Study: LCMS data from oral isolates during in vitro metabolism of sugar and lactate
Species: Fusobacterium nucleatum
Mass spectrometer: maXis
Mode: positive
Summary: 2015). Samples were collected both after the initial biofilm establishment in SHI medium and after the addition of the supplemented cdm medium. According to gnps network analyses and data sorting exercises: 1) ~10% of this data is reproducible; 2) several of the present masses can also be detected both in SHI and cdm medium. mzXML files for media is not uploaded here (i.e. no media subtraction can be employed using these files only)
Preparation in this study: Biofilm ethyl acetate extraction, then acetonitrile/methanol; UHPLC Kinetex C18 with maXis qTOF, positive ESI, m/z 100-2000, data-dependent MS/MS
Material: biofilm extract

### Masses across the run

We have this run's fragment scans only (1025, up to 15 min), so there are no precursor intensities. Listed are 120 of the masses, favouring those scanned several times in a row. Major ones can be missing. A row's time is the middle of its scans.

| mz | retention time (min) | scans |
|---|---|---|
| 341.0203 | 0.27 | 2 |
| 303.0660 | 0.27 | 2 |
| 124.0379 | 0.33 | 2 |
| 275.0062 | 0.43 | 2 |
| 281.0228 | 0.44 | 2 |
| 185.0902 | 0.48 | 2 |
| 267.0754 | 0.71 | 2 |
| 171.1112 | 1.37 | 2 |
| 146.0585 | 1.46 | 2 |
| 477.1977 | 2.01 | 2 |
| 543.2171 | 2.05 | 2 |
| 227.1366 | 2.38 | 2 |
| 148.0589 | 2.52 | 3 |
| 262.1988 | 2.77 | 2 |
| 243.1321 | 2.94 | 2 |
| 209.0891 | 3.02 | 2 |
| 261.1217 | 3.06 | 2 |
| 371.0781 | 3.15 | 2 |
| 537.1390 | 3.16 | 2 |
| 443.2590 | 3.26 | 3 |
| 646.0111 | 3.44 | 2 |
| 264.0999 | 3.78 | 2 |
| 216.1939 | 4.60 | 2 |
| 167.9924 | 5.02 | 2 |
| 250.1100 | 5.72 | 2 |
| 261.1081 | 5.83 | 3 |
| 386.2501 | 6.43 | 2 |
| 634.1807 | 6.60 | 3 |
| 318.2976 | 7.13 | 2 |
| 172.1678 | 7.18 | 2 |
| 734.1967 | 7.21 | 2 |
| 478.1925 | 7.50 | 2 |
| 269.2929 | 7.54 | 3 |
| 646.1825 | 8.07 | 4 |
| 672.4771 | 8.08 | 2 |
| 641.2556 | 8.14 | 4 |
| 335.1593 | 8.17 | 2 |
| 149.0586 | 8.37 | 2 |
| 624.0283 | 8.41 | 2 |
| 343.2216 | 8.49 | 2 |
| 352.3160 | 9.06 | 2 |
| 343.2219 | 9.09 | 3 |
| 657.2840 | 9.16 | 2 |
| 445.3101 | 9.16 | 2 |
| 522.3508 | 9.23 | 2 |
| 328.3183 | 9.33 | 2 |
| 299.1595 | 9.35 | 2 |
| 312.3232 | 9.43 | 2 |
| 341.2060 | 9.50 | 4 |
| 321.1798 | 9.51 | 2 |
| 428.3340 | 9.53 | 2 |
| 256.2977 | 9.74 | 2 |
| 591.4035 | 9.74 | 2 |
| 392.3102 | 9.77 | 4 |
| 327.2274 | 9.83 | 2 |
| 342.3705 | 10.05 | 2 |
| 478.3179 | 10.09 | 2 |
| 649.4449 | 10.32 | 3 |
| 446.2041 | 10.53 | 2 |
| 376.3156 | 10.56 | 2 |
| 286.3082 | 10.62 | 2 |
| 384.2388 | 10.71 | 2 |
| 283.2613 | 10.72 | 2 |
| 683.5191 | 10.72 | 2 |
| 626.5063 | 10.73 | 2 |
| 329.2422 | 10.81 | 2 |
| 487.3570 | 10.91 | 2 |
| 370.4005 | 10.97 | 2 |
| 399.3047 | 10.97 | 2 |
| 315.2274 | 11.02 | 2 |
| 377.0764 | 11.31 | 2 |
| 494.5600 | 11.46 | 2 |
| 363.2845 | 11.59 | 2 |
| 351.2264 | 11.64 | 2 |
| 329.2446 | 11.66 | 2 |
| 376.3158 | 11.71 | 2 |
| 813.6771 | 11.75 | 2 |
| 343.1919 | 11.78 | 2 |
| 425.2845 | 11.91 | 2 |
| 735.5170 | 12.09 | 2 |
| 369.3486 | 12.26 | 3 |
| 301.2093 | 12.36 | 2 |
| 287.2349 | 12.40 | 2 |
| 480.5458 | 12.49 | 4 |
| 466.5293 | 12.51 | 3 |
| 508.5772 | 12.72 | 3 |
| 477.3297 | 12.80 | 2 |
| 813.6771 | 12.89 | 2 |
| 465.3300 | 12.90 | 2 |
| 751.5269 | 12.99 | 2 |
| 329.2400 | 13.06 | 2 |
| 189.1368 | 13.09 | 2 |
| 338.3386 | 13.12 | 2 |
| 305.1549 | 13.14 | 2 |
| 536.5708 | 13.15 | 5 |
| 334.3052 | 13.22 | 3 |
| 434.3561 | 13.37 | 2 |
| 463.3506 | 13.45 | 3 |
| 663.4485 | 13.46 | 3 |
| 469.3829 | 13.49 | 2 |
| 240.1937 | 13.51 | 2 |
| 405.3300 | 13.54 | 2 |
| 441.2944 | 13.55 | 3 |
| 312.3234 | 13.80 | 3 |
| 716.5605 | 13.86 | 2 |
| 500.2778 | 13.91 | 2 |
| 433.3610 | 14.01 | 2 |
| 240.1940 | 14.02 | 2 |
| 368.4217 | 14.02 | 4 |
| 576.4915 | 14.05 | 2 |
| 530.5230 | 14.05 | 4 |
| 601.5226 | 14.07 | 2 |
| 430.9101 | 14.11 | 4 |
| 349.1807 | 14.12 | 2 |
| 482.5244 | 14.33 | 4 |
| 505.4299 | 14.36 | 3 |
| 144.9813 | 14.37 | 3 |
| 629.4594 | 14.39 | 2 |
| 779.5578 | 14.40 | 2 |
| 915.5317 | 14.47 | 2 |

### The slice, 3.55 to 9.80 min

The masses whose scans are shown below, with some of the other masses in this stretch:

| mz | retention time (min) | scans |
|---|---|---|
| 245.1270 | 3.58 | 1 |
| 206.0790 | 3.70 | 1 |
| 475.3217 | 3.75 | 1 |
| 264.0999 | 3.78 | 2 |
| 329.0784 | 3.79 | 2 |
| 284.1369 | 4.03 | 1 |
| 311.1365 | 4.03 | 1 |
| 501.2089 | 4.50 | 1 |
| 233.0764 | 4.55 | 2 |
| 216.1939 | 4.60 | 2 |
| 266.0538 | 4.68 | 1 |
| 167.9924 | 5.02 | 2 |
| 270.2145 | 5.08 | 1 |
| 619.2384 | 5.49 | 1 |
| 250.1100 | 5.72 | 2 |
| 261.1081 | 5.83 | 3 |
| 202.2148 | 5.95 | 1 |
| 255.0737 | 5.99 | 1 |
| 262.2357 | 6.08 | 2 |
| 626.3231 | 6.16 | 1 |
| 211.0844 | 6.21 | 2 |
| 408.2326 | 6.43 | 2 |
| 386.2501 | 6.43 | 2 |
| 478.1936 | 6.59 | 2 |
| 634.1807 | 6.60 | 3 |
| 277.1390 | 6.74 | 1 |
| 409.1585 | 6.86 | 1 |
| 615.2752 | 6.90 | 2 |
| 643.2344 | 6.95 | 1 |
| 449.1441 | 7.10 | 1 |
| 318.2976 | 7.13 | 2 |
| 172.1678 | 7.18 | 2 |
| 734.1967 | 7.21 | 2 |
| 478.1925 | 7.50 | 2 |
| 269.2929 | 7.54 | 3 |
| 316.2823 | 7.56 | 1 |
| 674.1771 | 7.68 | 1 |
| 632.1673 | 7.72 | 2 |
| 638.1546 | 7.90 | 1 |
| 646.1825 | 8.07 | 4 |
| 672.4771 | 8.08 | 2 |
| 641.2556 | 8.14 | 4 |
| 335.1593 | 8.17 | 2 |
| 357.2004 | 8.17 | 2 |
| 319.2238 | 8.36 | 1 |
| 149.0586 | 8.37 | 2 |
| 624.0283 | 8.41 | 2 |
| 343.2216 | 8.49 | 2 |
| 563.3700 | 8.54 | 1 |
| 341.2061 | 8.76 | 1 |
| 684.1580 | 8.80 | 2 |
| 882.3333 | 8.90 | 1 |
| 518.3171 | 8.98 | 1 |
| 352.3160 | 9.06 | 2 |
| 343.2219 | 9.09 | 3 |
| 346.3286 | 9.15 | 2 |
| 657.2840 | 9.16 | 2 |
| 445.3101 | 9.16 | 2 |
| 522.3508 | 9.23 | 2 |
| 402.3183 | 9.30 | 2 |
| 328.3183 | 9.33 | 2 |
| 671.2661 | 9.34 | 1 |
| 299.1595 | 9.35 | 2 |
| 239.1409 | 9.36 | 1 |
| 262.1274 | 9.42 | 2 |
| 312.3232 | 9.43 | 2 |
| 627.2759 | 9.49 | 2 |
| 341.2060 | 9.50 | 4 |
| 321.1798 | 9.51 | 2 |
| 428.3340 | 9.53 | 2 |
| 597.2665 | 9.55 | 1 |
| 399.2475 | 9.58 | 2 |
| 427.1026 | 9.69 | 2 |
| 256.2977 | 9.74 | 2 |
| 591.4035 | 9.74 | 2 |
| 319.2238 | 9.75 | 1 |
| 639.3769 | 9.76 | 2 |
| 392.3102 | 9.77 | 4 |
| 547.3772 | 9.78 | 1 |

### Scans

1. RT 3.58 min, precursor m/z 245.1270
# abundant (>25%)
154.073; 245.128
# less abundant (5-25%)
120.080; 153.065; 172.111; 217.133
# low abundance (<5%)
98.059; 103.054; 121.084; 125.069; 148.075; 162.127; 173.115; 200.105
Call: Composition C14H17N2O2+; not identified further. Estimated probability 1.00. Likely class: Carboxylic acids and derivatives.

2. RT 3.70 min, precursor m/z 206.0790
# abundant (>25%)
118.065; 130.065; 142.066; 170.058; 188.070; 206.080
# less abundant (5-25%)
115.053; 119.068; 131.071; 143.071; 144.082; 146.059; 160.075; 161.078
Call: Fragments: 188.070 C11H10NO2+, 130.065 C9H8N+, 118.065 C8H8N+. [M+H]+ of C11H11NO3, probably Indolelactic acid, O=C(O)C(O)Cc1c[nH]c2ccccc12. Estimated probability 0.87. Likely class: Indoles and derivatives.
Structure candidates for C11H11NO3 [M+H]+, most likely first:
- Indolelactic acid, O=C(O)C(O)Cc1c[nH]c2ccccc12 (0.87)
- other (0.13)

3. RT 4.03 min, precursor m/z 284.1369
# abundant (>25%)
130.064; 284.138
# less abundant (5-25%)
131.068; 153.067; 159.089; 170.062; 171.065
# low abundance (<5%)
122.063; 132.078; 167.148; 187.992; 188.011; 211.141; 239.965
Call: Assigned product ions: 170.062 C11H8NO+, 159.089 C10H11N2+, 153.067 C7H9N2O2+, 132.078 C4H10N3O2+, 130.064 C9H8N+. cyclo(L-Trp-L-Pro), O=C1NC(Cc2c[nH]c3ccccc23)C(=O)N2CCCC12 or a close isomer (C16H17N3O2, [M+H]+). Estimated probability 0.91. Likely class: Carboxylic acids and derivatives.

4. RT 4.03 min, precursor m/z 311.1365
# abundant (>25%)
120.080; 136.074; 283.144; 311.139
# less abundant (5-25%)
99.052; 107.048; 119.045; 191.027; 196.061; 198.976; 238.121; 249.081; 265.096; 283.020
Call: Best ion formula, uncertain: C18H19N2O3+. This scan alone may not settle the call. Estimated probability 0.74.
Structure candidates, most likely first:
- cyclo(L-Tyr-Phe), O=C1NC(Cc2ccc(O)cc2)C(=O)NC1Cc1ccccc1 as [M+H]+ (0.18)
- Tyr-Phe, NC(Cc1ccc(O)cc1)C(=O)NC(Cc1ccccc1)C(=O)O as [M+H-H2O]+ (0.04)
- other (0.78)

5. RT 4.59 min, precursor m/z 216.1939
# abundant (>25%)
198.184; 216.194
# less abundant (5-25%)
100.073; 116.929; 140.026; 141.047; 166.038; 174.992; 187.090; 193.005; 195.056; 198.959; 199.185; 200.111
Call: C12H26NO2+; most likely C12H25NO2 as [M+H]+. No structure assigned. This scan alone may not settle the call. Estimated probability 0.75.

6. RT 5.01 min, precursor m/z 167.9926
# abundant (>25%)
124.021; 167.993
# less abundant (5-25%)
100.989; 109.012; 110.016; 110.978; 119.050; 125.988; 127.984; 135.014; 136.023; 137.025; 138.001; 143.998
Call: Peaks explained: 136.023 C7H6NS+, 124.021 C6H6NS+. [M+H]+ of C7H5NS2; a weak lead is 2-Mercaptobenzothiazole, Sc1nc2ccccc2s1 or something close to it.

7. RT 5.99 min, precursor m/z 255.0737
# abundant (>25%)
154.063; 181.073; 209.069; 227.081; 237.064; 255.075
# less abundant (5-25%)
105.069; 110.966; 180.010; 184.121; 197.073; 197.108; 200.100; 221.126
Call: Mass differences fit C2H2O3 to 181.073. Candidate ion formulas, none certain: C12H12N2NaO3+ 0.08.

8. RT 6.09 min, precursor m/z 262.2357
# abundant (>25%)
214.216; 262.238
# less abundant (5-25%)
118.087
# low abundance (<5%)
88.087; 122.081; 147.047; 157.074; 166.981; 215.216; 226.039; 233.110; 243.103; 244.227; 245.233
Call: Small ions: 118.087 C5H12NO2+. Candidate ion formulas, none certain: C14H32NO3+ 0.24.

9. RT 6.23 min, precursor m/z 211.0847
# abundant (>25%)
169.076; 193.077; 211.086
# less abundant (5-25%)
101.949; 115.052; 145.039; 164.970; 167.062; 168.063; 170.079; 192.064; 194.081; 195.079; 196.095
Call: [M+H]+ of C13H10N2O, probably 1-acetyl beta carboline, CC(=O)c1nccc2c1[nH]c1ccccc12. Estimated probability 0.86. Likely class: Harmala alkaloids. This scan alone may not settle the call.
Structure candidates for C13H10N2O [M+H]+, most likely first:
- 1-acetyl beta carboline, CC(=O)c1nccc2c1[nH]c1ccccc12 (0.86)
- other (0.14)

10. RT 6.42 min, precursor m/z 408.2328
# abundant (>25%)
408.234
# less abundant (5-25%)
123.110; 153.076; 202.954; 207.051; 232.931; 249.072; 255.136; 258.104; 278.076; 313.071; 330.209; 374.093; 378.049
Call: Best ion formula, uncertain: C20H35NNaO6+. This ion alone may not settle the call.

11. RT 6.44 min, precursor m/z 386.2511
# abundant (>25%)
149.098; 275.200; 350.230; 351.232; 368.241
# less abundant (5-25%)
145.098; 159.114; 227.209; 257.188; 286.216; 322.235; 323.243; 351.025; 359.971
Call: Mass differences fit H2O to 368.241, 2 H2O to 350.230, CH2O2 + H2O to 322.235. Best ion formula, uncertain: C20H36NO6+. This scan alone may not settle the call.

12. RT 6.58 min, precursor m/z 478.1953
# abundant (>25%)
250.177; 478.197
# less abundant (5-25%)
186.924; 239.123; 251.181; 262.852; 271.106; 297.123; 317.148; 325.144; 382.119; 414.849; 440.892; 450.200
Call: No annotation.

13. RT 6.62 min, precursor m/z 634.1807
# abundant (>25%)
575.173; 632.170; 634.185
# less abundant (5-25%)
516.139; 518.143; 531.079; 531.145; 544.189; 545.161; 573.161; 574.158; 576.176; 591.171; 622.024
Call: Mass differences fit HNCO to 591.171, C2H4O2 to 574.158.

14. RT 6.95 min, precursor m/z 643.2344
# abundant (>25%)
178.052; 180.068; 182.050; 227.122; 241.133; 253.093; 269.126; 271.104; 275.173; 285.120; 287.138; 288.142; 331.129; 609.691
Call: Unassigned.

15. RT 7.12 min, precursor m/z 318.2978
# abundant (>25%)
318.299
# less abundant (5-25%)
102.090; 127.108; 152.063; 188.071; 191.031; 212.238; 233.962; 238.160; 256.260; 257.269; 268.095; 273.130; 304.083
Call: Best ion formula, uncertain: C18H40NO3+. This scan alone may not settle the call.

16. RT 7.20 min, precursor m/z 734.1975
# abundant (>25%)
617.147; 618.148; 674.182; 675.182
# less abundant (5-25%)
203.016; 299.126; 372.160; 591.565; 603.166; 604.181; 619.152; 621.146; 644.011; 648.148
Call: Candidate ion formulas, none certain: C33H36NO18+ 0.33.

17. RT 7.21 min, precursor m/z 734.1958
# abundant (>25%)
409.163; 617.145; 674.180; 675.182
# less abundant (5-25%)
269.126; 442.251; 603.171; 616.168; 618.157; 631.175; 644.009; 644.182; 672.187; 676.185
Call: Candidate ion formulas, none certain: C33H36NO18+ 0.22.

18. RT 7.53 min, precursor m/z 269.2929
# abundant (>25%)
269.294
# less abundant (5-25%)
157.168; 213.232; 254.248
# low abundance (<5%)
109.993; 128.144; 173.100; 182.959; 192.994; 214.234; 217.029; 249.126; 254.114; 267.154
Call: Small ions: 157.168 C9H21N2+, 128.144 C8H18N+.

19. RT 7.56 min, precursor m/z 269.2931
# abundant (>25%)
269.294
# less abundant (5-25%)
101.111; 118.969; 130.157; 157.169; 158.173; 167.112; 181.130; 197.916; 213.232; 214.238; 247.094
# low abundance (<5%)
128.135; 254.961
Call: Small ions: 157.169 C9H21N2+, 130.157 C8H20N+.

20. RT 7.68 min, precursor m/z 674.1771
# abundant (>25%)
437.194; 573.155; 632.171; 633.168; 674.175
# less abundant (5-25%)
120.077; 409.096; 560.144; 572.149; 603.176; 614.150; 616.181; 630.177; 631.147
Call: Mass differences fit C2H4O2 to 614.150. Candidate ion formulas, none certain: C31H32NO16+ 0.33.

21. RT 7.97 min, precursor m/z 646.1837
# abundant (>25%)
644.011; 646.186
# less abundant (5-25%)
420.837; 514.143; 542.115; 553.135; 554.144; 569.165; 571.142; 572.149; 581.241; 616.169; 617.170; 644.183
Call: Mass differences fit CH2O to 616.169, C5H8O4 to 514.143.

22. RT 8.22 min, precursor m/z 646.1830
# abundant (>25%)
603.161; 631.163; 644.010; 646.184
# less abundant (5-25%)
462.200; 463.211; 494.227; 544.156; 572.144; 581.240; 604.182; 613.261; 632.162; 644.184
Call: Unknown.

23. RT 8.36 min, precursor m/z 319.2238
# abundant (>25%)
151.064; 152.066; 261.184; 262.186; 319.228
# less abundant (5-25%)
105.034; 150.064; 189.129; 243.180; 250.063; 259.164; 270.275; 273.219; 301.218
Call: Mass differences fit CH2O2 to 273.219.

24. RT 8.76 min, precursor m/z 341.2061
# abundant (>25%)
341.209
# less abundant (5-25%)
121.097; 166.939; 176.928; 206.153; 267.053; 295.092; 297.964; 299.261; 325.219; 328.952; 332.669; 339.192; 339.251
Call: Not annotated.

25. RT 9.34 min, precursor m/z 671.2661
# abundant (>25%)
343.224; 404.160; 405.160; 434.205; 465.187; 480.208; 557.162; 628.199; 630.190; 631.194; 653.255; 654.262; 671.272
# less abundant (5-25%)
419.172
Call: Mass differences fit H2O to 653.255.

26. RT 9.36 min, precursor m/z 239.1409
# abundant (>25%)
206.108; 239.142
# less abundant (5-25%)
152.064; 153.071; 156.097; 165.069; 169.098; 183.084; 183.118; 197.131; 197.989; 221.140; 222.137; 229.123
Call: Mass differences fit C2H2O to 197.131. Composition C17H19O+; not identified further. This scan alone may not settle the call.

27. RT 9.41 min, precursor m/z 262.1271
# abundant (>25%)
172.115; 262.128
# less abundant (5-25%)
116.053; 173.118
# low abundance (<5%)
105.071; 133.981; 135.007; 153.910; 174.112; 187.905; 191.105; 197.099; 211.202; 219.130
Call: Fragments: 172.115 C9H18NS+, 116.053 C5H10NS+. Best ion formula, uncertain: C12H24NOS2+. Estimated probability 0.51.

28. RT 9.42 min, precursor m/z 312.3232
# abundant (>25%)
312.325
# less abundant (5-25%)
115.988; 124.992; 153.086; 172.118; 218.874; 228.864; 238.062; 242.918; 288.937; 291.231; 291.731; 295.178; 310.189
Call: No confident match or formula.

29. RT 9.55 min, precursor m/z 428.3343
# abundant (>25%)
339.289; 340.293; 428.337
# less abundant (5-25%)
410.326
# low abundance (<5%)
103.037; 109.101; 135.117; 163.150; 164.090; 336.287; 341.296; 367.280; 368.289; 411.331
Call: Candidate ion formulas, none certain: C24H46NO5+ 0.58. Top candidate: [M+H]+ of C24H45NO5. Assuming C24H46NO5+: assigned product ions: 410.326 C24H44NO4+, 339.289 C21H39O3+.

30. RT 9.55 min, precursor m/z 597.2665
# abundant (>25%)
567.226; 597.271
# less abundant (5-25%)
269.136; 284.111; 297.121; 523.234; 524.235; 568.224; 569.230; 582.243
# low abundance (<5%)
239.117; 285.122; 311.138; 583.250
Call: Fragment formulas: 583.250 C40H31N4O+, 524.235 C40H30N+, 239.117 C15H15N2O+. Best ion formula, uncertain: C41H33N4O+. Estimated probability 0.61.

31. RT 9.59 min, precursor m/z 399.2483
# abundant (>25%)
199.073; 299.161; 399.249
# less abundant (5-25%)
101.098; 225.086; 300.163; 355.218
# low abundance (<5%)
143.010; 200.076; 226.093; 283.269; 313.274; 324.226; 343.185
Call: Fragments: 343.185 C14H32O7P+, 299.161 C12H28O6P+, 225.086 C8H18O5P+, 143.010 C2H8O5P+. [M+H]+ of C18H39O7P, probably Tri(butoxyethyl)phosphate, CCCCOCCOP(=O)(OCCOCCCC)OCCOCCCC. Estimated probability 0.90. Likely class: Organic phosphoric acids and derivatives.
Structure candidates for C18H39O7P [M+H]+, most likely first:
- Tri(butoxyethyl)phosphate, CCCCOCCOP(=O)(OCCOCCCC)OCCOCCCC (0.90)
- other (0.10)

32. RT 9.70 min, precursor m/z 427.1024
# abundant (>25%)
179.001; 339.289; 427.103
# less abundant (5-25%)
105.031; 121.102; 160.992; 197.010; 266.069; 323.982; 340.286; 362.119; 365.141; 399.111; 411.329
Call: Small ions: 121.102 C9H13+.

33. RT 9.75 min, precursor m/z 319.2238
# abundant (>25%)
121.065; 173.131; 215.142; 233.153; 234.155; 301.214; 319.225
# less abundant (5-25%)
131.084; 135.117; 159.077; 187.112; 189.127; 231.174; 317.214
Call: Candidate ion formulas, none certain: C15H31N2O5+ 0.56. Top candidate: [M+H]+ of C15H30N2O5. Assuming C15H31N2O5+: peaks explained: 301.214 C15H29N2O4+, 173.131 C13H17+, 159.077 C6H11N2O3+, 121.065 C8H9O+.

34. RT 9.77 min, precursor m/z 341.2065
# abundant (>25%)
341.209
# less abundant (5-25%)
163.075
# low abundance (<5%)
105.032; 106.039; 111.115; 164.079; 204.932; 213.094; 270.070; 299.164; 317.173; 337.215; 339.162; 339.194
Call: Best ion formula, uncertain: C20H30NaO3+. This ion alone may not settle the call.

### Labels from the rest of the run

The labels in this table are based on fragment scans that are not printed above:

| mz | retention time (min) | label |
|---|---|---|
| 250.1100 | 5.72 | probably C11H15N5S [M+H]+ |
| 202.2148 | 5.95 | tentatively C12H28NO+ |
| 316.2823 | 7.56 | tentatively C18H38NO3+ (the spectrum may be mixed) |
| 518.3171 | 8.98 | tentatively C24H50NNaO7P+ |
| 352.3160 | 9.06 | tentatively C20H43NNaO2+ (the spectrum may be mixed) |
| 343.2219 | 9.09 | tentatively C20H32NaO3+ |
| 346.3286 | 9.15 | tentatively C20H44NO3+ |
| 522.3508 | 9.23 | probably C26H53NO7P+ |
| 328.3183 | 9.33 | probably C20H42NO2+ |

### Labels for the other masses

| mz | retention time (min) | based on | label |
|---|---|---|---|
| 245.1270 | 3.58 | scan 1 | C14H17N2O2+ |
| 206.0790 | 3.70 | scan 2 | likely Indolelactic acid, C11H11NO3 [M+H]+ |
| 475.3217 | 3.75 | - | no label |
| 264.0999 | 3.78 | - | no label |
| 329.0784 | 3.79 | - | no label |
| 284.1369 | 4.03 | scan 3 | cyclo(L-Trp-L-Pro) or an isomer, C16H17N3O2 [M+H]+ |
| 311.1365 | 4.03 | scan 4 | tentatively C18H19N2O3+ |
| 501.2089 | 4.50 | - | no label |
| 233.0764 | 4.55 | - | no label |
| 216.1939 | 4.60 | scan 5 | probably C12H25NO2 [M+H]+ |
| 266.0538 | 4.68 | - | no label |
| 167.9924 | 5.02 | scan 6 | tentatively 2-Mercaptobenzothiazole or an isomer, C7H5NS2 [M+H]+, usually a lab contaminant |
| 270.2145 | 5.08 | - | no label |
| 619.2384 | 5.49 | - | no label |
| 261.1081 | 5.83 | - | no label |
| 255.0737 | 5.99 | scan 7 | no label |
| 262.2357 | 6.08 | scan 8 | no label |
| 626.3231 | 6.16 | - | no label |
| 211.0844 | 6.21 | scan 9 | likely 1-acetyl beta carboline, C13H10N2O [M+H]+ |
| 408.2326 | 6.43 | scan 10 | tentatively C20H35NNaO6+ |
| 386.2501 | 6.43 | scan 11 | tentatively C20H36NO6+ |
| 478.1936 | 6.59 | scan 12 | no label |
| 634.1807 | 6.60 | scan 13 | no label |
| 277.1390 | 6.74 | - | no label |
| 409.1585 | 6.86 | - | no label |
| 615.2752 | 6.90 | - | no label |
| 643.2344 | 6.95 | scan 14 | no label |
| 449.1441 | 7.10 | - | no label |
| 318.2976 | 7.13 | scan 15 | tentatively C18H40NO3+ |
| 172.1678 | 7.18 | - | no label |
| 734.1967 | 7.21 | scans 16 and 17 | no label |
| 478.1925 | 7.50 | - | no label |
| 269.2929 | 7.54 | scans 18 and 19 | no label |
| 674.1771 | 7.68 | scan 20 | no label |
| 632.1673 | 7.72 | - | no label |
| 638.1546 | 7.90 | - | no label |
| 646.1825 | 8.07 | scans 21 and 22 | no label |
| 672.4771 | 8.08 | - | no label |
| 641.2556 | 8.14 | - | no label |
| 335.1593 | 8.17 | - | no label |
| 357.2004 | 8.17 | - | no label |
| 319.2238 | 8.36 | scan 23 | no label |
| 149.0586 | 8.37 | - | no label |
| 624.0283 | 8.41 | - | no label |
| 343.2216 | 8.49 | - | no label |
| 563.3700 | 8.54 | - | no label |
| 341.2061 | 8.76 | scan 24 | no label |
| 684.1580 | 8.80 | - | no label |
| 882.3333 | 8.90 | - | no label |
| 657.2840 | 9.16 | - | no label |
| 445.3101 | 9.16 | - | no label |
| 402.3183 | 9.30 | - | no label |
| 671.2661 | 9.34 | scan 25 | no label |
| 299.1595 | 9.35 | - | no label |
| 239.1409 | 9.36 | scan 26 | probably C17H19O+ |
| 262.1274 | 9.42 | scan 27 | tentatively C12H24NOS2+ |
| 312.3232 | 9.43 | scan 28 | no label |
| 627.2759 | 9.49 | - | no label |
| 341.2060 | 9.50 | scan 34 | tentatively C20H30NaO3+ |
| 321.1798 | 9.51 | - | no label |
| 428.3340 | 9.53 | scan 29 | no label |
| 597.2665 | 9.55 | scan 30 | tentatively C41H33N4O+ |
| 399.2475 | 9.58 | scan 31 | likely Tri(butoxyethyl)phosphate, C18H39O7P [M+H]+, usually a lab contaminant |
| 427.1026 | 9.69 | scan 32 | no label |
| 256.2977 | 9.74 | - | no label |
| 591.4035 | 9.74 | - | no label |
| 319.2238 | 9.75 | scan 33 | no label |
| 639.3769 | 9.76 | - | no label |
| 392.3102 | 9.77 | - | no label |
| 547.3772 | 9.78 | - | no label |